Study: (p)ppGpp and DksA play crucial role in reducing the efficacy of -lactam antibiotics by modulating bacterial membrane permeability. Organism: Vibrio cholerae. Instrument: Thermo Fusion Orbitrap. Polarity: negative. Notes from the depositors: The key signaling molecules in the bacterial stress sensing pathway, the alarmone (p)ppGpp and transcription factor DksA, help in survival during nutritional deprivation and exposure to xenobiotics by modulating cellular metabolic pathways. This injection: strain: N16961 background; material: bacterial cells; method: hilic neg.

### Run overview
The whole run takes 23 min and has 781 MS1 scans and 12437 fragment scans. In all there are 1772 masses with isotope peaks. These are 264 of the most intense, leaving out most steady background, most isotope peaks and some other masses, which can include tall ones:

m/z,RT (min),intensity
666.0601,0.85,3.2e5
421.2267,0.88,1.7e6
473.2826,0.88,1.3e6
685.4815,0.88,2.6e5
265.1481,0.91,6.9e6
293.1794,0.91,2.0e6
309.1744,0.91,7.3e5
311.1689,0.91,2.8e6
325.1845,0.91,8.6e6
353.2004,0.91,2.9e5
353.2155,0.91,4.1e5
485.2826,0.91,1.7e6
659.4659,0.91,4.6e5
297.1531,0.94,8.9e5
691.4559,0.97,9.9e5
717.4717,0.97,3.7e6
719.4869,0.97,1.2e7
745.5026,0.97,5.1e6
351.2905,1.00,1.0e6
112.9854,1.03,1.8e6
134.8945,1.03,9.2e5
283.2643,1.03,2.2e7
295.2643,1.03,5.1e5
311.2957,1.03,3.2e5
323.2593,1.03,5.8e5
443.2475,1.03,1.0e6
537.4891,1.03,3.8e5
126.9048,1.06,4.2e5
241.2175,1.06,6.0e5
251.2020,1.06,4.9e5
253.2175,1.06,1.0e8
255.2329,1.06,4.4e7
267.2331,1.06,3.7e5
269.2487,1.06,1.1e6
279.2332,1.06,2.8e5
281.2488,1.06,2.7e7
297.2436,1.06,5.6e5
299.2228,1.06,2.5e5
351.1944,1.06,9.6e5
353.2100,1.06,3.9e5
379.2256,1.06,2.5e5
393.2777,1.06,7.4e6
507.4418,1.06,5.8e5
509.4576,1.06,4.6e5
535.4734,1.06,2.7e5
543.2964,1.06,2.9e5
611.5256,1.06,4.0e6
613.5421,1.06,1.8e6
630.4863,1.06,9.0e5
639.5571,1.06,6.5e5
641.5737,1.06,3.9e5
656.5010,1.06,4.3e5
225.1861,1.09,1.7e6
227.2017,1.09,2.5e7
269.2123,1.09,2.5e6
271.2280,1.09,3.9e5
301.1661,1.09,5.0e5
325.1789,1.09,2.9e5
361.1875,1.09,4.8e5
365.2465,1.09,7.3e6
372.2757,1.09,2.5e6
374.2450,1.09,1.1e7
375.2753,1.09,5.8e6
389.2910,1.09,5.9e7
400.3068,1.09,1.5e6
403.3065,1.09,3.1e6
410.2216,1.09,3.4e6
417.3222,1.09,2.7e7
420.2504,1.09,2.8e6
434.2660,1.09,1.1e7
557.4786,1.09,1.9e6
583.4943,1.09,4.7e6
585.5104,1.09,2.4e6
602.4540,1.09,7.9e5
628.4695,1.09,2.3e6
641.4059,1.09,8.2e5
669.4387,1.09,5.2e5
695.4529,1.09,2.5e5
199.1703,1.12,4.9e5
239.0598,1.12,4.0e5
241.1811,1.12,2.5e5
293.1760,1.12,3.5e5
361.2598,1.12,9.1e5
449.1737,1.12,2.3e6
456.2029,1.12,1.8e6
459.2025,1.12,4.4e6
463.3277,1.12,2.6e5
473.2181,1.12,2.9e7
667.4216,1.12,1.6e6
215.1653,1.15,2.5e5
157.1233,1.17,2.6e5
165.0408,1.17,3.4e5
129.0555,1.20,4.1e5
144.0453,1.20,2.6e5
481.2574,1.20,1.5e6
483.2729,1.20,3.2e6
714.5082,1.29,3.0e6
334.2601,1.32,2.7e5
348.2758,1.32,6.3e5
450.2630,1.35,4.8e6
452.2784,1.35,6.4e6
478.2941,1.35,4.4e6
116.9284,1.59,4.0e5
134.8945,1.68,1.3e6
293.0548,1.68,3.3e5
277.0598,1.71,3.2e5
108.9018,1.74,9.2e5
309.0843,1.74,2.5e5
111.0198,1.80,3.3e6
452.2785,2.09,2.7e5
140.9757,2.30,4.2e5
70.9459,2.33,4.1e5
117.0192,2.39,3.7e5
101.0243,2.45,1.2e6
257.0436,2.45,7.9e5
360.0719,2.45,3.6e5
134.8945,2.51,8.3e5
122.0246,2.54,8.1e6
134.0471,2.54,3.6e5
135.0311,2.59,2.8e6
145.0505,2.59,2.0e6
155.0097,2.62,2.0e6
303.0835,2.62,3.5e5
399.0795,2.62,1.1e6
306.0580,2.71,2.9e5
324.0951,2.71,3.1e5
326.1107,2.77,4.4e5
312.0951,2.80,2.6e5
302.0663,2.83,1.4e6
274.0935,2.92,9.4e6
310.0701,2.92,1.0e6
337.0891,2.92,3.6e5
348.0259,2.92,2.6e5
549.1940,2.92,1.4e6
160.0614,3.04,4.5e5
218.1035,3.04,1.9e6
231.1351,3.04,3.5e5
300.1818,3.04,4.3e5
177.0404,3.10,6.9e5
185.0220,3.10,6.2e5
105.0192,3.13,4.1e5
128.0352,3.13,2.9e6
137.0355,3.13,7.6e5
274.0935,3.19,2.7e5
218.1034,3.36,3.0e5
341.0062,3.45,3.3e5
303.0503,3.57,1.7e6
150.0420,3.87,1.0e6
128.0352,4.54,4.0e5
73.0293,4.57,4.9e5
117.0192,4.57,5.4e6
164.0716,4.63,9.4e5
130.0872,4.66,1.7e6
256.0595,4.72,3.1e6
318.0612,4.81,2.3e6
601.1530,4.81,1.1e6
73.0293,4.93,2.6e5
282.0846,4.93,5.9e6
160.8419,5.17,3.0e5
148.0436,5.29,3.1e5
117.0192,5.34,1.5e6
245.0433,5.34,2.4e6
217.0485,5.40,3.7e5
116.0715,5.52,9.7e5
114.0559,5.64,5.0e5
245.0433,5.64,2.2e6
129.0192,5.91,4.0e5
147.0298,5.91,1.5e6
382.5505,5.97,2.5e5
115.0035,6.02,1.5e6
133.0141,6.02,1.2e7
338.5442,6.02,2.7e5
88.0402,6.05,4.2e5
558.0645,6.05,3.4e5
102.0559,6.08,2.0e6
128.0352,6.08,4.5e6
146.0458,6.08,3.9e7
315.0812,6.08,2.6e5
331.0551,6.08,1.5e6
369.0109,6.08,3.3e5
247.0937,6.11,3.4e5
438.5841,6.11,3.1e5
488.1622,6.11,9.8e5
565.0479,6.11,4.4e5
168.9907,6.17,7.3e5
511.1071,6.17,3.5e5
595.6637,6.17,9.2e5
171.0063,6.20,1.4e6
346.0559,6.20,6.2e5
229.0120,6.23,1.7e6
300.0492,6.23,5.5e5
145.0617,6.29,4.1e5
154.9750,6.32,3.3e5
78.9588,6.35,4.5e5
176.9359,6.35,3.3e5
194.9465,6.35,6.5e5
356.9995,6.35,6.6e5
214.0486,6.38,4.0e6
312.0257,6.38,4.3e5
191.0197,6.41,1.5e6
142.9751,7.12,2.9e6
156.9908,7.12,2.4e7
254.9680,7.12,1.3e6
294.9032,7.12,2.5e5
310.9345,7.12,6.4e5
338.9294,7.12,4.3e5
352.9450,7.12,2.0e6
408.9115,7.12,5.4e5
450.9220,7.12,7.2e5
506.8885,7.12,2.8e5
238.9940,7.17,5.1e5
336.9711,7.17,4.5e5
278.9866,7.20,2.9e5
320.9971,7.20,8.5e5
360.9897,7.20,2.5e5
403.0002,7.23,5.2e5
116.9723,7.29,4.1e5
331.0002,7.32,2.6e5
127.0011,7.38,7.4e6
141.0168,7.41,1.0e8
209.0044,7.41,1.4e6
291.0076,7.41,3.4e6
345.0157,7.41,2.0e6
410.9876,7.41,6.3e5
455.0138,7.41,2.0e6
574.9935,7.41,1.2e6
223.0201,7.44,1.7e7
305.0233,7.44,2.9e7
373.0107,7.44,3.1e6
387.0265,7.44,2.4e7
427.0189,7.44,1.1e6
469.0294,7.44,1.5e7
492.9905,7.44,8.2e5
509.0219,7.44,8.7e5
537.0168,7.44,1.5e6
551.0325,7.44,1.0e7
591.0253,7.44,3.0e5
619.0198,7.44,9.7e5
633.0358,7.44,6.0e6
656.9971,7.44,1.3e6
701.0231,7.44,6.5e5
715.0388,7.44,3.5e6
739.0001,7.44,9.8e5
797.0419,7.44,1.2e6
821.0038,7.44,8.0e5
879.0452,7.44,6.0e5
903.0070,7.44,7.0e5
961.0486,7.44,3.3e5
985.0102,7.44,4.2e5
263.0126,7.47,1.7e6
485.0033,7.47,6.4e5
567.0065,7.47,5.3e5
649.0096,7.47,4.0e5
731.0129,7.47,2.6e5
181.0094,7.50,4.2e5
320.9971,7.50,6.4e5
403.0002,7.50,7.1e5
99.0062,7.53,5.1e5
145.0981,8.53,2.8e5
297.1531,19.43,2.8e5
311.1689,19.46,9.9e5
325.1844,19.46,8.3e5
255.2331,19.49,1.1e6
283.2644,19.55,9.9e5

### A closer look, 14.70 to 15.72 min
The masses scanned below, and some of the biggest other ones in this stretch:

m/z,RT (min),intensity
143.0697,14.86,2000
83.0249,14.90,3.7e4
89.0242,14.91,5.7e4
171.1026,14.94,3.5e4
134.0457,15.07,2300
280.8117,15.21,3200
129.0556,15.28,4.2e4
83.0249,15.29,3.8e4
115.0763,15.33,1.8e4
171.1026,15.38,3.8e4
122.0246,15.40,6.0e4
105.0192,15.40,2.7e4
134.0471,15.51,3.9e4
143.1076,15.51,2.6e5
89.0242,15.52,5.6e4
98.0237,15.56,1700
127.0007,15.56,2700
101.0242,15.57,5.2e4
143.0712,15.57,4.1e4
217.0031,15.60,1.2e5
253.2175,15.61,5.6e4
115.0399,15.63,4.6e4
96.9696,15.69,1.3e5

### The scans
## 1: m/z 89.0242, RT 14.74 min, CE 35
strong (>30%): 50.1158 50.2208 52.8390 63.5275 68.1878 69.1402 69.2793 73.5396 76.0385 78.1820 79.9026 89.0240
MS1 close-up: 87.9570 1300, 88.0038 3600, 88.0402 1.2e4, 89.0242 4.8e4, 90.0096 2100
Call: Tentative composition C3H5O3-. May be an in-source fragment. Much of the strong signal is not assigned to this ion.

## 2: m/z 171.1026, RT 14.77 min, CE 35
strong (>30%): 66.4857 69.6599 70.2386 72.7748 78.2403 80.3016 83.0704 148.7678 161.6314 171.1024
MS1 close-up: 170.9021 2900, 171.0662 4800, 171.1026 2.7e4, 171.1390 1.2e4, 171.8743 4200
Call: Tentative composition C9H15O3-. This scan alone may not settle the call. Much of the strong signal is not assigned to this ion.

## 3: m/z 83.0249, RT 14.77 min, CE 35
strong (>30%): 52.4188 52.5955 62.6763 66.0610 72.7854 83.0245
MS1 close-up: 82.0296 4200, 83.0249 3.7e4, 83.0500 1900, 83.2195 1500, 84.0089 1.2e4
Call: Tentative composition C3H3N2O-. This scan alone may not settle the call. Much of the strong signal is not assigned to this ion.

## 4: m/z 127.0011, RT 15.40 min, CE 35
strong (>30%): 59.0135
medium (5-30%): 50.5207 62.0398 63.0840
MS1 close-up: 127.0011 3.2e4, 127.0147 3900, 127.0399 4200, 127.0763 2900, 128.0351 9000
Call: C3H4NaO4-; most likely C3H6O4 as [M+Na-2H]-. No structure assigned. This ion alone may not settle the call. (p = 0.84).
Peak formulas, by exact mass: 59.0135 C2H3O2-

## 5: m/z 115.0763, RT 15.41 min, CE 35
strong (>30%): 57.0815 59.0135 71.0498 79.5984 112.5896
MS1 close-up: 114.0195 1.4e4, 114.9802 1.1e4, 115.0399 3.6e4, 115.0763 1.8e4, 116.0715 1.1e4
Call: C6H11O2-; most likely C6H12O2 as [M-H]-. No structure assigned. (p = 0.83) The spectrum may be mixed.
Peak formulas, by exact mass: 59.0135 C2H3O2-; 71.0498 C4H7O-
Ranked candidates for C6H12O2 [M-H]-: CCC(C)CC(=O)O 0.25; 4-Methylvaleric acid, CC(C)CCC(=O)O 0.12; 2-ethylbutyric acid, CCC(CC)C(=O)O 0.09; 1-hydroxy-4-methylpentan-2-one, CC(C)CC(=O)CO 0.04; other 0.50

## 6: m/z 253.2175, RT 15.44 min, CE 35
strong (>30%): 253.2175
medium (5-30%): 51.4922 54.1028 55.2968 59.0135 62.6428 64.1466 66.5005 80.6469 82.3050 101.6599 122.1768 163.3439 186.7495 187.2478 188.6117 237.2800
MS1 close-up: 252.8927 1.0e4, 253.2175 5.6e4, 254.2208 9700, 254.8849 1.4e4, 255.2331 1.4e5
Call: Tentative composition C16H29O2-. This scan alone may not settle the call. Much of the strong signal is not assigned to this ion.

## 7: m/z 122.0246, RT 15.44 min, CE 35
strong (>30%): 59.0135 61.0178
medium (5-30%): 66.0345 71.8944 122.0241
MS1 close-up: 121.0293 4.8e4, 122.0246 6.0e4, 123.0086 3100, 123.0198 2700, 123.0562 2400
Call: Tentative composition C6H4NO2-.

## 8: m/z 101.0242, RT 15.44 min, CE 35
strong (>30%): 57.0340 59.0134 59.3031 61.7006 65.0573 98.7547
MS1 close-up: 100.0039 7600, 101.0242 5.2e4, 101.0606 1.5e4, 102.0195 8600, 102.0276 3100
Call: Tentative composition C4H5O3-. Much of the strong signal is not assigned to this ion.

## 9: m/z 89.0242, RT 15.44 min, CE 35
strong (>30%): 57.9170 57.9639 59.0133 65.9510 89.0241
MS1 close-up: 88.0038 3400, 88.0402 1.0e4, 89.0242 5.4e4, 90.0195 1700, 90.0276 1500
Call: Composition C3H5O3-; not identified further. May be an in-source fragment. Much of the strong signal is not assigned to this ion.

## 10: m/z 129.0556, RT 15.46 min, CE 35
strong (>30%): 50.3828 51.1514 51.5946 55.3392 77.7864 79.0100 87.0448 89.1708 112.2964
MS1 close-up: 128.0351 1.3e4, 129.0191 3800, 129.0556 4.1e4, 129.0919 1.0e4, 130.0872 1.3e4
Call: Composition C6H9O3-; not identified further. This scan alone may not settle the call. Much of the strong signal is not assigned to this ion.

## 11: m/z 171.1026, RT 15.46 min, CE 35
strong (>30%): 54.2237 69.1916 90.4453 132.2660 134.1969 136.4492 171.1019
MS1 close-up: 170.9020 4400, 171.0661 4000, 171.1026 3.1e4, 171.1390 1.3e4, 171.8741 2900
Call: Tentative composition C9H15O3-. This scan alone may not settle the call. Much of the strong signal is not assigned to this ion.

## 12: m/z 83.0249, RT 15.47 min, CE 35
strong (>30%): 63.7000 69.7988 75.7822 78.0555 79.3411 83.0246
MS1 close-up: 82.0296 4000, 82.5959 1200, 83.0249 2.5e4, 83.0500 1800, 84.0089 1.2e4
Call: Tentative composition C3H3N2O-. This scan alone may not settle the call. Much of the strong signal is not assigned to this ion.

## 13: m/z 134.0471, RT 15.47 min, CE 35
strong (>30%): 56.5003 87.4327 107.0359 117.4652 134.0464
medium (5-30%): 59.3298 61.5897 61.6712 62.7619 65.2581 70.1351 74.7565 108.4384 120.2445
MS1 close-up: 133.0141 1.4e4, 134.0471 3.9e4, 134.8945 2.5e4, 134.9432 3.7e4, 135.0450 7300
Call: Composition C5H4N5-; not identified further. This scan alone may not settle the call. Much of the strong signal is not assigned to this ion.

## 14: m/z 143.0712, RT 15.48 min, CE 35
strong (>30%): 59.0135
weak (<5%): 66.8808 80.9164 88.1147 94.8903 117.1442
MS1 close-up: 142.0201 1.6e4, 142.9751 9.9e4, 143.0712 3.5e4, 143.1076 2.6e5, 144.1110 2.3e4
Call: C7H11O3-; most likely C7H12O3 as [M-H]-. No structure assigned. (p = 0.86) The spectrum may be mixed.
Peak formulas, by exact mass: 59.0135 C2H3O2-

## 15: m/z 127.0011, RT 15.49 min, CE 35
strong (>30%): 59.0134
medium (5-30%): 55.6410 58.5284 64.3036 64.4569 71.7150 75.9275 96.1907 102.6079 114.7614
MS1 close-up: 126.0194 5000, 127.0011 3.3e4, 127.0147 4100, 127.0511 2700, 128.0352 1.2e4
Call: Tentative composition C3H4NaO4-. This ion alone may not settle the call. Much of the strong signal is not assigned to this ion.

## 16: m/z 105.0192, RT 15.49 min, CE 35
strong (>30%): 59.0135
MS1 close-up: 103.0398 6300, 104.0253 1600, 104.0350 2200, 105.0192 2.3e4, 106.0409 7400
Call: Composition C3H5O4-; not identified further. This scan alone may not settle the call. (p = 0.98).
Peak formulas, by exact mass: 59.0135 C2H3O2-

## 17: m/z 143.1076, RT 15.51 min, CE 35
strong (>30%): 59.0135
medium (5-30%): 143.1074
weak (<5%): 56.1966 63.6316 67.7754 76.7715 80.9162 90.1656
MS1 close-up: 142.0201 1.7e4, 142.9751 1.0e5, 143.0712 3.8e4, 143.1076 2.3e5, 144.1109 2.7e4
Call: C8H15O2-; most likely C8H16O2 as [M-H]-. No structure assigned. (p = 0.85).
Peak formulas, by exact mass: 59.0135 C2H3O2-; 143.1074 C8H15O2- (precursor)
Ranked candidates for C8H16O2 [M-H]-: octanoate, CCCCCCCC(=O)O 0.27; Hexyl acetate, CCCCCCOC(C)=O 0.06; other 0.67

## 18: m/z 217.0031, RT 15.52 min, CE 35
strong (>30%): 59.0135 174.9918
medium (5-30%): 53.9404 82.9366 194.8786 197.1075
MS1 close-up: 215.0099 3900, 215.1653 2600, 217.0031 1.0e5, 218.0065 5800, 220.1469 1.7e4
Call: Losses from the precursor: C2H2O to 174.9918.

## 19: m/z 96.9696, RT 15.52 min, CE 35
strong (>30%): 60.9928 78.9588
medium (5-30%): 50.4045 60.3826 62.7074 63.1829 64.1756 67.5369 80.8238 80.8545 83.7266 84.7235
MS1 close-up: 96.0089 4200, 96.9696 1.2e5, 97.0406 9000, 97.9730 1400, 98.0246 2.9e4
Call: Tentative composition CH2ClO3-. This scan alone may not settle the call. (p = 0.83).
Peak formulas, by exact mass: 60.9928 CHO3-; 78.9588 CClO2-

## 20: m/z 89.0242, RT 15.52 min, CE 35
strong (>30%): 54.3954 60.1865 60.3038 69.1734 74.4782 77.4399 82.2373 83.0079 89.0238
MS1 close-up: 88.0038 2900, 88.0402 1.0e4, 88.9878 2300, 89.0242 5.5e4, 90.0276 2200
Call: Tentative composition C3H5O3-. May be an in-source fragment. Much of the strong signal is not assigned to this ion.

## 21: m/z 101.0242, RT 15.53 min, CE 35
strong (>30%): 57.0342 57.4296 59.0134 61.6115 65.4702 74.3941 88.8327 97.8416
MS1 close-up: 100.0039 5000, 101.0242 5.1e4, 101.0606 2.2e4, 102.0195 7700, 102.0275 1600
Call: Composition C4H5O3-; not identified further. Much of the strong signal is not assigned to this ion.

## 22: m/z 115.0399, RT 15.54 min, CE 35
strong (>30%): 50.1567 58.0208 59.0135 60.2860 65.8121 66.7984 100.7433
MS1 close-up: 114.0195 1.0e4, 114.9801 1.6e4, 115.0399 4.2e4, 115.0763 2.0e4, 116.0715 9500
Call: Composition C5H7O3-; not identified further. This scan alone may not settle the call. Much of the strong signal is not assigned to this ion. The spectrum may be mixed.

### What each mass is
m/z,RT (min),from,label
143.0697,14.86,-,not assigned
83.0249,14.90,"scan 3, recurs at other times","tentatively C3H3N2O- (the spectrum may be mixed) (perhaps background, or a peak's tail)"
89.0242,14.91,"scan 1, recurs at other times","tentatively C3H5O3- (the spectrum may be mixed) (perhaps background, or a peak's tail)"
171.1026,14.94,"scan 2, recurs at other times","tentatively C9H15O3- (the spectrum may be mixed) (perhaps background, or a peak's tail)"
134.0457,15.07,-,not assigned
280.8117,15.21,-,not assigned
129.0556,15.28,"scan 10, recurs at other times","probably C6H9O3- (the spectrum may be mixed) (perhaps background, or a peak's tail)"
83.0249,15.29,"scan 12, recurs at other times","tentatively C3H3N2O- (the spectrum may be mixed) (perhaps background, or a peak's tail)"
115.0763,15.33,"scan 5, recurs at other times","probably C6H12O2 [M-H]- (the spectrum may be mixed) (perhaps background, or a peak's tail)"
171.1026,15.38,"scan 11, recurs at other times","tentatively C9H15O3- (the spectrum may be mixed) (perhaps background, or a peak's tail)"
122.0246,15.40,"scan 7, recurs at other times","tentatively C6H4NO2- (perhaps background, or a peak's tail)"
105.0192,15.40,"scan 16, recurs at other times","probably C3H5O4- (perhaps background, or a peak's tail)"
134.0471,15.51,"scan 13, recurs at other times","probably C5H4N5- (the spectrum may be mixed) (perhaps background, or a peak's tail)"
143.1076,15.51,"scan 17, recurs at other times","probably C8H16O2 [M-H]- (perhaps background, or a peak's tail)"
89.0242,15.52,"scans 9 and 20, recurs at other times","probably C3H5O3- (the spectrum may be mixed) (perhaps background, or a peak's tail)"
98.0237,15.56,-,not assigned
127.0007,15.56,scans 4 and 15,probably C3H6O4 [M+Na-2H]-
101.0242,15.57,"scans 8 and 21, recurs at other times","tentatively C4H5O3- (the spectrum may be mixed) (perhaps background, or a peak's tail)"
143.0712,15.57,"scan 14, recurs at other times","probably C7H12O3 [M-H]- (the spectrum may be mixed) (perhaps background, or a peak's tail)"
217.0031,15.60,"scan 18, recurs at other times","not assigned (perhaps background, or a peak's tail)"
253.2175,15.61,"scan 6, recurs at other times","tentatively C16H29O2- (the spectrum may be mixed) (perhaps background, or a peak's tail)"
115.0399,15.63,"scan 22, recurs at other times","probably C5H7O3- (the spectrum may be mixed) (perhaps background, or a peak's tail)"
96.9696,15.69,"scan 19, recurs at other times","tentatively CH2ClO3- (perhaps background, or a peak's tail)"